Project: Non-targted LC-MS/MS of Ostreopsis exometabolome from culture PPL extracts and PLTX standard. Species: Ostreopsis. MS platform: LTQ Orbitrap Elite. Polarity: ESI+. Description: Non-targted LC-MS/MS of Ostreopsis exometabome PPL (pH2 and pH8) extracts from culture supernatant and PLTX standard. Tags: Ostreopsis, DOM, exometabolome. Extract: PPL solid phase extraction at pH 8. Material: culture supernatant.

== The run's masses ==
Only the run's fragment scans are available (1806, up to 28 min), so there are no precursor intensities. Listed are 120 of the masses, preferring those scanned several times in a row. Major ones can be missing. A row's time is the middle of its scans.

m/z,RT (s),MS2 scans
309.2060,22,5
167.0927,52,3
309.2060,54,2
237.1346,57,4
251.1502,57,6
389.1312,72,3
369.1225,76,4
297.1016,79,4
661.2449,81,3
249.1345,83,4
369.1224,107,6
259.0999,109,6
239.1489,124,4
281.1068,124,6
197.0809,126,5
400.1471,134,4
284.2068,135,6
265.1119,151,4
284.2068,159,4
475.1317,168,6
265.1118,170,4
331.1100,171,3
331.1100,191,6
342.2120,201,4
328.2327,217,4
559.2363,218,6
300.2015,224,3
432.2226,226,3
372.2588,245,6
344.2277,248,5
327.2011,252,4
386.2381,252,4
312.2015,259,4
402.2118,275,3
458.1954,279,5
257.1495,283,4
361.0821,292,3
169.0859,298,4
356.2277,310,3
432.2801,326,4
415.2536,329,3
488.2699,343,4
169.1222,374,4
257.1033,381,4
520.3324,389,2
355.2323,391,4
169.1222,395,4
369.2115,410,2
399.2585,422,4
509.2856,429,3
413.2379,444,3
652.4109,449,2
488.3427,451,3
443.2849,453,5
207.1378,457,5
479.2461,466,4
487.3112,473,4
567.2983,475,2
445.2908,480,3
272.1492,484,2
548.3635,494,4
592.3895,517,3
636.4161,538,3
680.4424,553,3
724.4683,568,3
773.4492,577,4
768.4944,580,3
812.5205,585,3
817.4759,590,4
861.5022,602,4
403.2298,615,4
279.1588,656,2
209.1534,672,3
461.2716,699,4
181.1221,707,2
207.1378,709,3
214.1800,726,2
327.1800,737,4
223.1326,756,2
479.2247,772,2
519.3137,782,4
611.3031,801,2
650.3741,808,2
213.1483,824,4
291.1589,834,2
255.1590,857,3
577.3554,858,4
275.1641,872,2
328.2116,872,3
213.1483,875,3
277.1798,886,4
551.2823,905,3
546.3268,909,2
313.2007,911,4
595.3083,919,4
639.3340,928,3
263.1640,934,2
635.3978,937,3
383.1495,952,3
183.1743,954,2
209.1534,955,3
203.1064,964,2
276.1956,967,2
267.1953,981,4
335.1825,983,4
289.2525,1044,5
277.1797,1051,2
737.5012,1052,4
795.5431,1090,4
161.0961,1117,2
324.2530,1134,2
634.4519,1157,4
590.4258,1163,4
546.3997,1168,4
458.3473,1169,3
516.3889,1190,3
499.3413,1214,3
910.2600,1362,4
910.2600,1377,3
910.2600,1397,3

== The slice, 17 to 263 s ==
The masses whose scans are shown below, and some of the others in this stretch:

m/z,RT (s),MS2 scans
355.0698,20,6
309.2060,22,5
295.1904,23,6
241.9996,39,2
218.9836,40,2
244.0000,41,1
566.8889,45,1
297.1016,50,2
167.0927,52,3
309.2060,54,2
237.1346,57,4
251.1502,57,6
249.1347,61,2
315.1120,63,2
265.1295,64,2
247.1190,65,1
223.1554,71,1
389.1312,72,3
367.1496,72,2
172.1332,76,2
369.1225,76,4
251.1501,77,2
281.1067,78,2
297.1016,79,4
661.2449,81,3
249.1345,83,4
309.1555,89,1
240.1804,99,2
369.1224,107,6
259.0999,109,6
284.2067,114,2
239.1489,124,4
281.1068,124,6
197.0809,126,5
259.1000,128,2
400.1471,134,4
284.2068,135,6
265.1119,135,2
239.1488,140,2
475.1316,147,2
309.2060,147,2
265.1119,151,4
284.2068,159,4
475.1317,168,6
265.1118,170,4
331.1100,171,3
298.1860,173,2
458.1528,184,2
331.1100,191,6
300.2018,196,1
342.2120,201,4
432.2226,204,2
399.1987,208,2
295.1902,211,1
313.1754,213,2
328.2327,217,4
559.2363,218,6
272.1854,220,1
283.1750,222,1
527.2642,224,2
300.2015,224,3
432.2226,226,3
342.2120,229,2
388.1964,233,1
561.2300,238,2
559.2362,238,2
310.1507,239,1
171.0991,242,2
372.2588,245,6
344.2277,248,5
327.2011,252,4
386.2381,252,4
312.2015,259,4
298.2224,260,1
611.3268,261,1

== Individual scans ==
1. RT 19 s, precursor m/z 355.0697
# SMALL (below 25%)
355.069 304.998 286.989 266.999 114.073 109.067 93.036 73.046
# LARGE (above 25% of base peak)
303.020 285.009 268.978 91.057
Likely siloxane background ion. Estimated probability 0.95.

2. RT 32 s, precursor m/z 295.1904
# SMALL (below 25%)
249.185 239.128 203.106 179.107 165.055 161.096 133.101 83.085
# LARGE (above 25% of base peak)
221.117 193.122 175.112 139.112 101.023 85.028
C17H27O4+; most likely C17H26O4 as [M+H]+. No structure assigned. Estimated probability 0.87.
Peaks: 83.085 = C6H11+ | 85.028 = C4H5O2+ | 101.023 = C4H5O3+ | 133.101 = C10H13+ | 139.112 = C9H15O+ | 161.096 = C11H13O+ | 165.055 = C9H9O3+ | 175.112 = C12H15O+ | 179.107 = C11H15O2+ | 193.122 = C12H17O2+ | 221.117 = C13H17O3+ | 239.128 = C13H19O4+ | 249.185 = C16H25O2+

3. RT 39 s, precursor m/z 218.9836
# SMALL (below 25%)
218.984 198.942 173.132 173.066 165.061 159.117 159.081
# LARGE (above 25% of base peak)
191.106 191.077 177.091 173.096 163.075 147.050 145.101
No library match. No formula scored well.

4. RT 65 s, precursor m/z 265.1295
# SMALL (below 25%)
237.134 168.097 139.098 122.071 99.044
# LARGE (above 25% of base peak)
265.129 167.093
C12H17N4O3+; most likely C12H16N4O3 as [M+H]+. No structure assigned. Estimated probability 0.75.
Peaks: 99.044 = C5H7O2+ | 122.071 = C6H8N3+ | 139.098 = C6H11N4+ | 167.093 = C7H11N4O+ | 237.134 = C11H17N4O2+ | 265.129 = C12H17N4O3+ (precursor)

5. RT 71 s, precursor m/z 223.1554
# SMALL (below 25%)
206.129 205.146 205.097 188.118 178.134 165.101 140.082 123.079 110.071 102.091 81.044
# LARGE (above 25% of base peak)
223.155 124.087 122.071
Tentative composition C11H19N4O+. Estimated probability 0.71.
Peaks: 81.044 = C4H5N2+ | 102.091 = C5H12NO+ | 110.071 = C5H8N3+ | 122.071 = C6H8N3+ | 123.079 = C6H9N3+• | 124.087 = C6H10N3+ | 140.082 = C6H10N3O+ | 165.101 = C9H13N2O+ | 178.134 = C10H16N3+ | 188.118 = C11H14N3+ | 206.129 = C11H16N3O+ | 223.155 = C11H19N4O+ (precursor)

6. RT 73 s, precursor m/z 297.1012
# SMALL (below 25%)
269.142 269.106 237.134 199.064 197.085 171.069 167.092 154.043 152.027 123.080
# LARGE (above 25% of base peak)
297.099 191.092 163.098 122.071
Tentative composition C12H17N4O3S+. Estimated probability 0.59.
Peaks: 122.071 = C6H8N3+ | 123.080 = C8H11O+ | 152.027 = C6H6N3S+ | 154.043 = C6H8N3S+ | 163.098 = C8H11N4+ | 167.092 = C7H11N4O+ | 171.069 = C6H11N4S+ | 191.092 = C9H11N4O+ | 197.085 = C8H13N4S+ | 199.064 = C7H11N4OS+ | 237.134 = C11H17N4O2+ | 269.106 = C11H17N4O2S+ | 297.099 = C12H17N4O3S+ (precursor)

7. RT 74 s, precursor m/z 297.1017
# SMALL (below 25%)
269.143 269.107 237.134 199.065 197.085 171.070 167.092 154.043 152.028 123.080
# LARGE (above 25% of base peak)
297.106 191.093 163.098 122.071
Tentative composition C12H17N4O3S+. Estimated probability 0.59.
Peaks: 122.071 = C6H8N3+ | 123.080 = C8H11O+ | 152.028 = C6H6N3S+ | 154.043 = C6H8N3S+ | 163.098 = C8H11N4+ | 167.092 = C7H11N4O+ | 171.070 = C6H11N4S+ | 191.093 = C9H11N4O+ | 197.085 = C8H13N4S+ | 199.065 = C7H11N4OS+ | 237.134 = C11H17N4O2+ | 269.107 = C11H17N4O2S+

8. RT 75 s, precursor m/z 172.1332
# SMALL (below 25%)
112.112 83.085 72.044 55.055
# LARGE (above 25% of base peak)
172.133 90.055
C9H18NO2+; most likely C9H17NO2 as [M+H]+. No structure assigned. Estimated probability 0.98. Class: Carboxylic acids and derivatives.
Structure candidates for C9H17NO2 [M+H]+, most likely first: 3-(cyclohexylamino)propanoic acid, O=C(O)CCNC1CCCCC1 (0.41) | not listed (0.59)
Peaks: 72.044 = C3H6NO+ | 83.085 = C6H11+ | 90.055 = C3H8NO2+ | 112.112 = C7H14N+ | 172.133 = C9H18NO2+ (precursor)

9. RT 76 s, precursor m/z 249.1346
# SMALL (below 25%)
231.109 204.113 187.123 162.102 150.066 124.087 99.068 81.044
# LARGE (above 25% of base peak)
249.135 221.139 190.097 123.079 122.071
Level 4: C12H17N4O2+.
Peaks: 122.071 = C6H8N3+ | 123.079 = C6H9N3+• | 124.087 = C6H10N3+ | 162.102 = C9H12N3+ | 190.097 = C10H12N3O+ | 204.113 = C11H14N3O+ | 249.135 = C12H17N4O2+ (precursor)

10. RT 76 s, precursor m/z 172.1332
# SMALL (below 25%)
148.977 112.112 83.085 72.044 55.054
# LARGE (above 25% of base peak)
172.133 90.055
C9H18NO2+; most likely C9H17NO2 as [M+H]+. No structure assigned. Estimated probability 0.98. Class: Carboxylic acids and derivatives.
Structure candidates for C9H17NO2 [M+H]+, most likely first: 3-(cyclohexylamino)propanoic acid, O=C(O)CCNC1CCCCC1 (0.41) | not listed (0.59)
Peaks: 83.085 = C6H11+ | 90.055 = C3H8NO2+ | 112.112 = C7H14N+ | 172.133 = C9H18NO2+ (precursor)

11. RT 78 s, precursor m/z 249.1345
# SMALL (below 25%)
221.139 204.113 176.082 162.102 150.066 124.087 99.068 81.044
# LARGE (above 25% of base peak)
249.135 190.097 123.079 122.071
Level 4: C12H17N4O2+.
Peaks: 122.071 = C6H8N3+ | 123.079 = C6H9N3+• | 124.087 = C6H10N3+ | 162.102 = C9H12N3+ | 190.097 = C10H12N3O+ | 204.113 = C11H14N3O+ | 249.135 = C12H17N4O2+ (precursor)

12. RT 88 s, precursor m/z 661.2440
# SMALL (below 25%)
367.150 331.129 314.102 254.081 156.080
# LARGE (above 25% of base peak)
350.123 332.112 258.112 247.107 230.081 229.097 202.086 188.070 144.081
C28H41N2O16+; most likely C28H40N2O16 as [M+H]+. No structure assigned. Estimated probability 0.96.
Peaks: 144.081 = C10H10N+ | 156.080 = C11H10N+ | 188.070 = C11H10NO2+ | 202.086 = C12H12NO2+ | 229.097 = C13H13N2O2+ | 230.081 = C13H12NO3+ | 247.107 = C13H15N2O3+ | 254.081 = C15H12NO3+ | 258.112 = C15H16NO3+ | 314.102 = C17H16NO5+ | 331.129 = C17H19N2O5+ | 332.112 = C17H18NO6+ | 350.123 = C17H20NO7+ | 367.150 = C17H23N2O7+

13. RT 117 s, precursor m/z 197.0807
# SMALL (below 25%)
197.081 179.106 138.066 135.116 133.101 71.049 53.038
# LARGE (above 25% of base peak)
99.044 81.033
The ion is C10H13O4+. Estimated probability 0.99.
Peaks: 53.038 = C4H5+ | 81.033 = C5H5O+ | 99.044 = C5H7O2+ | 197.081 = C10H13O4+ (precursor)

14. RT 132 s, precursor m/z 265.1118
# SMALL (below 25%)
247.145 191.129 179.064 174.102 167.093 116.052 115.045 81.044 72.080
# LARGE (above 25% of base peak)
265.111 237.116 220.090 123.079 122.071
The ion is C12H17N4OS+. Estimated probability 0.93.
Peaks: 72.080 = C4H10N+ | 81.044 = C4H5N2+ | 116.052 = C5H10NS+ | 122.071 = C6H8N3+ | 123.079 = C6H9N3+• | 167.093 = C7H11N4O+ | 174.102 = C10H12N3+ | 179.064 = C9H11N2S+ | 191.129 = C10H15N4+ | 220.090 = C11H14N3S+ | 237.116 = C11H17N4S+ | 265.111 = C12H17N4OS+ (precursor)

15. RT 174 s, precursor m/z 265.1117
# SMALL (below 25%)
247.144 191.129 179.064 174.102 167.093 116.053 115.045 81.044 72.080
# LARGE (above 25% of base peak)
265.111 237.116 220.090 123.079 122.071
The ion is C12H17N4OS+. Estimated probability 0.93.
Peaks: 72.080 = C4H10N+ | 81.044 = C4H5N2+ | 116.053 = C5H10NS+ | 122.071 = C6H8N3+ | 123.079 = C6H9N3+• | 167.093 = C7H11N4O+ | 174.102 = C10H12N3+ | 179.064 = C9H11N2S+ | 191.129 = C10H15N4+ | 220.090 = C11H14N3S+ | 237.116 = C11H17N4S+ | 265.111 = C12H17N4OS+ (precursor)

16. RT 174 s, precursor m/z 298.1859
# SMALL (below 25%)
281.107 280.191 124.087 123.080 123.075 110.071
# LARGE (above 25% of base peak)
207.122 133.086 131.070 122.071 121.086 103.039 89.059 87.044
C12H28NO7+; most likely C12H24O7 as [M+NH4]+. No structure assigned. Estimated probability 0.90.
Structure candidates for C12H24O7 [M+NH4]+, most likely first: CCOC(=O)COCCOCCOCCOCCO (0.18) | not listed (0.82)
Peaks: 87.044 = C4H7O2+ | 89.059 = C4H9O2+ | 103.039 = C4H7O3+ | 121.086 = C5H13O3+ | 123.080 = C8H11O+ | 131.070 = C6H11O3+ | 133.086 = C6H13O3+ | 207.122 = C9H19O5+

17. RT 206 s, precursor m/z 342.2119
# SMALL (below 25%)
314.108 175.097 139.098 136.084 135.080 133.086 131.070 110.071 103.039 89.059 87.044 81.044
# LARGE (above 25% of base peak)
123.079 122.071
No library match. No formula scored well. Low-mass fragments fit 139.098 C6H11N4+, 133.086 C6H13O3+, 131.070 C6H11O3+, 122.071 C6H8N3+, 110.071 C5H8N3+, 103.039 C4H7O3+, 89.059 C4H9O2+, 87.044 C4H7O2+, 81.044 C4H5N2+.

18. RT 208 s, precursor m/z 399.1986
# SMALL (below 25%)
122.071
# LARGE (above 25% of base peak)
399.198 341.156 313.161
Tentative composition C18H32NaO8+. Estimated probability 0.57.
Peaks: 313.161 = C14H26NaO6+ | 341.156 = C15H26NaO7+ | 399.198 = C18H32NaO8+ (precursor)

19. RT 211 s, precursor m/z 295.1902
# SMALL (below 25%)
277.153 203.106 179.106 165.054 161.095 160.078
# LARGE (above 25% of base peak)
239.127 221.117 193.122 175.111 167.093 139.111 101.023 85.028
C17H27O4+; most likely C17H26O4 as [M+H]+. No structure assigned. Estimated probability 0.84.
Peaks: 85.028 = C4H5O2+ | 101.023 = C4H5O3+ | 139.111 = C9H15O+ | 161.095 = C11H13O+ | 165.054 = C9H9O3+ | 175.111 = C12H15O+ | 179.106 = C11H15O2+ | 193.122 = C12H17O2+ | 221.117 = C13H17O3+ | 239.127 = C13H19O4+

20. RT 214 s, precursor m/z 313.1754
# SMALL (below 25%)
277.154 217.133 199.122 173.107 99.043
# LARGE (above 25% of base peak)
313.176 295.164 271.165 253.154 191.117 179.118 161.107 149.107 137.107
C15H25N2O5+; most likely C15H24N2O5 as [M+H]+. No structure assigned. Estimated probability 0.99. Class: Benzene and substituted derivatives.
Structure candidates for C15H24N2O5 [M+H]+, most likely first: CC(=O)Nc1cc(C)c(C)cc1NCC(O)C(O)C(O)CO (in silico) (0.21) | not listed (0.79)
Peaks: 99.043 = C5H7O2+ | 137.107 = C8H13N2+ | 149.107 = C9H13N2+ | 161.107 = C10H13N2+ | 179.118 = C10H15N2O+ | 191.117 = C11H15N2O+ | 199.122 = C13H15N2+ | 217.133 = C13H17N2O+ | 253.154 = C13H21N2O3+ | 271.165 = C13H23N2O4+ | 277.154 = C15H21N2O3+ | 295.164 = C15H23N2O4+ | 313.176 = C15H25N2O5+ (precursor)

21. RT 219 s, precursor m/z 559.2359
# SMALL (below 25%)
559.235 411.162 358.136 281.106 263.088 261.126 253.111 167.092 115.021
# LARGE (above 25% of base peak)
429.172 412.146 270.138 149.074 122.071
C23H39N6O6S2+; most likely C23H38N6O6S2 as [M+H]+. No structure assigned. Estimated probability 0.83.
Structure candidates for C23H38N6O6S2 [M+H]+, most likely first: CC(=C(CCO)SSCCNC(=O)CCNC(=O)C(O)C(C)(C)CO)N(C=O)Cc1cnc(C)nc1N (in silico) (0.10) | not listed (0.90)
Peaks: 115.021 = C5H7OS+ | 122.071 = C6H8N3+ | 149.074 = C5H13N2OS+ | 167.092 = C7H11N4O+ | 253.111 = C11H17N4OS+ | 412.146 = C17H26N5O3S2+ | 429.172 = C17H29N6O3S2+ | 559.235 = C23H39N6O6S2+ (precursor)

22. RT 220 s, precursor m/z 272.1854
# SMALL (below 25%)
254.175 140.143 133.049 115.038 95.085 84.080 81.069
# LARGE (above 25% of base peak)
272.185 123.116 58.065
C14H26NO4+; most likely C14H25NO4 as [M+H]+. No structure assigned. Estimated probability 0.97. Class: Fatty Acyls.
Structure candidates for C14H25NO4 [M+H]+, most likely first: COC(=O)CCC(=O)OC1CC(C)(C)NC(C)(C)C1 (0.25) | CC1(C)CC(OC(=O)CCCC(=O)O)CC(C)(C)N1 (0.23) | CC(CC(=O)OC1CC(C)(C)NC(C)(C)C1)C(=O)O (0.04) | not listed (0.48)
Peaks: 58.065 = C3H8N+ | 81.069 = C6H9+ | 84.080 = C5H10N+ | 95.085 = C7H11+ | 115.038 = C5H7O3+ | 123.116 = C9H15+ | 133.049 = C5H9O4+ | 140.143 = C9H18N+ | 254.175 = C14H24NO3+ | 272.185 = C14H26NO4+ (precursor)

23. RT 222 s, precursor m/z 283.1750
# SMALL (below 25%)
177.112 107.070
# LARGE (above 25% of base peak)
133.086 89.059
Likely Hexaethylene glycol, OCCOCCOCCOCCOCCOCCO (C12H26O7, [M+H]+). Estimated probability 0.83. Class: Organooxygen compounds.
Structure candidates for C12H26O7 [M+H]+, most likely first: Hexaethylene glycol, OCCOCCOCCOCCOCCOCCO (0.83) | not listed (0.17)
Peaks: 89.059 = C4H9O2+ | 107.070 = C4H11O3+ | 133.086 = C6H13O3+

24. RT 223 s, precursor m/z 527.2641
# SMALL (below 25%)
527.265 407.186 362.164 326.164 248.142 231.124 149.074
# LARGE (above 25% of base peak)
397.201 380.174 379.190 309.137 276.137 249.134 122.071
C23H39N6O6S+; most likely C23H38N6O6S as [M+H]+. No structure assigned. Estimated probability 0.95.
Structure candidates for C23H38N6O6S [M+H]+, most likely first: CC(=C(CCO)SCCNC(=O)CCNC(=O)C(O)C(C)(C)CO)N(C=O)Cc1cnc(C)nc1N (in silico) (0.10) | not listed (0.90)
Peaks: 122.071 = C6H8N3+ | 149.074 = C5H13N2OS+ | 231.124 = C12H15N4O+ | 248.142 = C10H22N3O2S+ | 249.134 = C12H17N4O2+ | 380.174 = C17H26N5O3S+ | 397.201 = C17H29N6O3S+ | 407.186 = C18H27N6O3S+ | 527.265 = C23H39N6O6S+ (precursor)

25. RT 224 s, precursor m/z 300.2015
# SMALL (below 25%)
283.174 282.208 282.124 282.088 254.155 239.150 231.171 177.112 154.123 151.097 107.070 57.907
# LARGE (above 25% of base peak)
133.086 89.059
Appears at about the same time as scan 23, and together they fit one molecule, C12H26O7, as [M+H]+ there and [M+NH4]+ here. C12H26O7, seen as [M+NH4]+; assigned to Hexaethylene glycol, OCCOCCOCCOCCOCCOCCO. Estimated probability 0.91. Class: Organooxygen compounds.
Structure candidates for C12H26O7 [M+NH4]+, most likely first: Hexaethylene glycol, OCCOCCOCCOCCOCCOCCO (0.91) | not listed (0.09)
Peaks: 89.059 = C4H9O2+ | 107.070 = C4H11O3+ | 133.086 = C6H13O3+ | 283.174 = C12H27O7+

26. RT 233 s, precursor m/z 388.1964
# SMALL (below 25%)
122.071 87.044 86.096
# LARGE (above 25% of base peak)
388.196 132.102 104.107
Level 4: C18H30NO8+.
Peaks: 87.044 = C4H7O2+ | 388.196 = C18H30NO8+ (precursor)

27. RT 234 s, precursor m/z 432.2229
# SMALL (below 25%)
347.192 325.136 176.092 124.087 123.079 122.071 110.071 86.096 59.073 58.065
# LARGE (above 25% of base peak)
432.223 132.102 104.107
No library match. No formula scored well. Low-mass fragments fit 132.102 C6H14NO2+, 104.107 C5H14NO+. Often a marker: 104.107 (choline); isomers are possible.

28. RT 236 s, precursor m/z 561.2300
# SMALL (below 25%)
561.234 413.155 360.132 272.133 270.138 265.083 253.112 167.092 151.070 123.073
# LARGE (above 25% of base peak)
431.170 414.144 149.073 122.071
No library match. No formula scored well. Low-mass fragments fit 167.092 C7H11N4O+, 122.071 C6H8N3+.

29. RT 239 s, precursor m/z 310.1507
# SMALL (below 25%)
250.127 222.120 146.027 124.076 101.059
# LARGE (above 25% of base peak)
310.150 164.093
The ion is C13H20N5O4+. Estimated probability 0.99.
Peaks: 164.093 = C7H10N5+ | 310.150 = C13H20N5O4+ (precursor)

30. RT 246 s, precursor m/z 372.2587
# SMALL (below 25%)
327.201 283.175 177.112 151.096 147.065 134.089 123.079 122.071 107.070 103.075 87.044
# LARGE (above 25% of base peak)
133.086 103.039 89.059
C16H38NO8+; most likely C16H34O8 as [M+NH4]+. No structure assigned. Estimated probability 0.83. Class: Organooxygen compounds.
Peaks: 87.044 = C4H7O2+ | 89.059 = C4H9O2+ | 103.039 = C4H7O3+ | 107.070 = C4H11O3+ | 133.086 = C6H13O3+ | 177.112 = C8H17O4+ | 327.201 = C14H31O8+

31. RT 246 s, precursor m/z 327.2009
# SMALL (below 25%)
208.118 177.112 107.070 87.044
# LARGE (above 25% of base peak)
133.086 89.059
C14H30O8, seen as [M+H]+; assigned to heptaethylene glycol, OCCOCCOCCOCCOCCOCCOCCO. Estimated probability 0.91. Class: Organooxygen compounds.
Structure candidates for C14H30O8 [M+H]+, most likely first: heptaethylene glycol, OCCOCCOCCOCCOCCOCCOCCO (0.91) | not listed (0.09)
Peaks: 89.059 = C4H9O2+ | 107.070 = C4H11O3+ | 133.086 = C6H13O3+ | 177.112 = C8H17O4+

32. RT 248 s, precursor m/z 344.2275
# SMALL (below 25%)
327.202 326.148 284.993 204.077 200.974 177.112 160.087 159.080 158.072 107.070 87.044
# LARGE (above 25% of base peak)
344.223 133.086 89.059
Comes out with scan 31, and the two masses fit one molecule, C14H30O8, as [M+H]+ there and [M+NH4]+ here. C14H30O8, seen as [M+NH4]+; assigned to heptaethylene glycol, OCCOCCOCCOCCOCCOCCOCCO. Estimated probability 0.92. Class: Organooxygen compounds.
Structure candidates for C14H30O8 [M+NH4]+, most likely first: heptaethylene glycol, OCCOCCOCCOCCOCCOCCOCCO (0.92) | not listed (0.08)
Peaks: 87.044 = C4H7O2+ | 89.059 = C4H9O2+ | 107.070 = C4H11O3+ | 133.086 = C6H13O3+ | 158.072 = C11H10O+• | 159.080 = C11H11O+ | 177.112 = C8H17O4+

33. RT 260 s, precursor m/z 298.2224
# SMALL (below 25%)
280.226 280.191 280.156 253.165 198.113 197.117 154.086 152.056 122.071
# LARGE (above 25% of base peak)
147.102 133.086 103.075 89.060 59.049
C13H32NO6+; most likely C13H28O6 as [M+NH4]+. No structure assigned. Estimated probability 0.82.
Peaks: 59.049 = C3H7O+ | 89.060 = C4H9O2+ | 103.075 = C5H11O2+ | 133.086 = C6H13O3+ | 147.102 = C7H15O3+ | 154.086 = C8H12NO2+ | 253.165 = C11H25O6+

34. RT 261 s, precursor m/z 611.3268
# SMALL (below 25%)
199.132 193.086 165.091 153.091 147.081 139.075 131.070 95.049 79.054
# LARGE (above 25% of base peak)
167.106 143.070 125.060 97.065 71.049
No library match. Tentative formulas, best first: C28H51O14+ 0.85. Top candidate: [M+H]+ of C28H50O14. Assuming C28H51O14+: fragment formulas: 199.132 C11H19O3+, 193.086 C11H13O3+, 167.106 C10H15O2+, 165.091 C10H13O2+, 153.091 C9H13O2+, 147.081 C10H11O+, 143.070 C7H11O3+, 139.075 C8H11O2+, 131.070 C6H11O3+, 125.060 C7H9O2+, 97.065 C6H9O+, 95.049 C6H7O+, 79.054 C6H7+, 71.049 C4H7O+.

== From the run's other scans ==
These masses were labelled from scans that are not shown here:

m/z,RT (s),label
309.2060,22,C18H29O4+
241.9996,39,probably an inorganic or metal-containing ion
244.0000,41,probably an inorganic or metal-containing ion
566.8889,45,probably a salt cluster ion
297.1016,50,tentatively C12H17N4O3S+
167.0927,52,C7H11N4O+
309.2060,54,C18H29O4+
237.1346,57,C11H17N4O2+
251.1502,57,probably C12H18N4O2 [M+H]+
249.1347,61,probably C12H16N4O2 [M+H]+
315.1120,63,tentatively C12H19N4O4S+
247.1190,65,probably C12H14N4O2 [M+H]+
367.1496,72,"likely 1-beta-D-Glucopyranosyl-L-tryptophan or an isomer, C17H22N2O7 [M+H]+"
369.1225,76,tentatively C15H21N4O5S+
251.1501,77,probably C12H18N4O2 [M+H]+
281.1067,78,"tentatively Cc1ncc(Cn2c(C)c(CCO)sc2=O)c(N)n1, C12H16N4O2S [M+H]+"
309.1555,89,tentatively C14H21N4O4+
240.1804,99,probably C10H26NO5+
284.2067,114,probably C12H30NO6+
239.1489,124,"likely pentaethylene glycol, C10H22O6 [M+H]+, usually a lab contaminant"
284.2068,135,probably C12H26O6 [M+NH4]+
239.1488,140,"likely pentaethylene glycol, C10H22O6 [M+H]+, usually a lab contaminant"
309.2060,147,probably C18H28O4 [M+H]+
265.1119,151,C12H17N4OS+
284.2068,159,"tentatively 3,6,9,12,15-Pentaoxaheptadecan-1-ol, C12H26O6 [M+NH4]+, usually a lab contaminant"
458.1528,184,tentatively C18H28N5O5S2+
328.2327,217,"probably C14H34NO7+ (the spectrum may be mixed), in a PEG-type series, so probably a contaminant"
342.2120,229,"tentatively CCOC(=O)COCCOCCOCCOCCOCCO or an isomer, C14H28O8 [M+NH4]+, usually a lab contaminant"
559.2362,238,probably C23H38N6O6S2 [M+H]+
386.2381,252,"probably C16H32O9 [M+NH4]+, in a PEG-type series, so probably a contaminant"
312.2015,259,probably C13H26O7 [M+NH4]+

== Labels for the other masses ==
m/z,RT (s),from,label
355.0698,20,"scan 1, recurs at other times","probably a siloxane background ion (perhaps background, or a peak's tail)"
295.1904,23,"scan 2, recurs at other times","probably C17H26O4 [M+H]+ (perhaps background, or a peak's tail)"
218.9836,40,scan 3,unknown
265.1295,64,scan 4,probably C12H16N4O3 [M+H]+
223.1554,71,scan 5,tentatively C11H19N4O+
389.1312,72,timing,probably [M+Na]+ of the molecule that gives 367.1496 (likely 1-beta-D-Glucopyranosyl-L-tryptophan or an isomer)
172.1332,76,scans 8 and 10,probably C9H17NO2 [M+H]+
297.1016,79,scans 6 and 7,tentatively C12H17N4O3S+
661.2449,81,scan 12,probably C28H40N2O16 [M+H]+
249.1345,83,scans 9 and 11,C12H17N4O2+
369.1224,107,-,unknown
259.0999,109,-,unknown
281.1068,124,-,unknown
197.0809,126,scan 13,C10H13O4+
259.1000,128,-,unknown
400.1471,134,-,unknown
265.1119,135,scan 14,C12H17N4OS+
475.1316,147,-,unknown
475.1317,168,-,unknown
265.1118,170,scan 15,C12H17N4OS+
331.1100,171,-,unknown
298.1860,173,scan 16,"probably C12H24O7 [M+NH4]+, in a PEG-type series, so probably a contaminant"
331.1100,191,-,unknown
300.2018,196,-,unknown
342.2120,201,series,"likely a PEG-type polymer or detergent, in a series with steps of C2H4O"
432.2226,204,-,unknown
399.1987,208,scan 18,tentatively C18H32NaO8+
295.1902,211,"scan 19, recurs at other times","probably C17H26O4 [M+H]+ (perhaps background, or a peak's tail)"
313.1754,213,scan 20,probably C15H24N2O5 [M+H]+
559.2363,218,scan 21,probably C23H38N6O6S2 [M+H]+
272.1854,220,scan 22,probably C14H25NO4 [M+H]+
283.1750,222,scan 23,"likely Hexaethylene glycol, C12H26O7 [M+H]+, usually a lab contaminant"
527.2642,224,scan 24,probably C23H38N6O6S [M+H]+
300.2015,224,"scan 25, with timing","probably [M+NH4]+ of the molecule that gives 283.1750 (likely Hexaethylene glycol), usually a lab contaminant"
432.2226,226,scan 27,unknown
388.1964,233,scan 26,C18H30NO8+
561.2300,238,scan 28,unknown
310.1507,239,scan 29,C13H20N5O4+
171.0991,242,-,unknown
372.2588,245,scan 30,"probably C16H34O8 [M+NH4]+, in a PEG-type series, so probably a contaminant"
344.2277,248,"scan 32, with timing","probably [M+NH4]+ of the molecule that gives 327.2011 (heptaethylene glycol), usually a lab contaminant"
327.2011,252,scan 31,"heptaethylene glycol, C14H30O8 [M+H]+, usually a lab contaminant"
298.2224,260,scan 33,probably C13H28O6 [M+NH4]+
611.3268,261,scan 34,unknown

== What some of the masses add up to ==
- At 72 s, 2 masses probably come from one molecule, likely 1-beta-D-Glucopyranosyl-L-tryptophan or an isomer (C17H22N2O7): 367.1496 [M+H]+ and 389.1312 [M+Na]+.
- At 222 s, 2 masses probably come from one molecule, likely Hexaethylene glycol (C12H26O7), usually a lab contaminant: 283.1750 [M+H]+ and 300.2015 [M+NH4]+.
- At 252 s, 2 masses probably come from one molecule, heptaethylene glycol (C14H30O8), usually a lab contaminant: 327.2011 [M+H]+ and 344.2277 [M+NH4]+.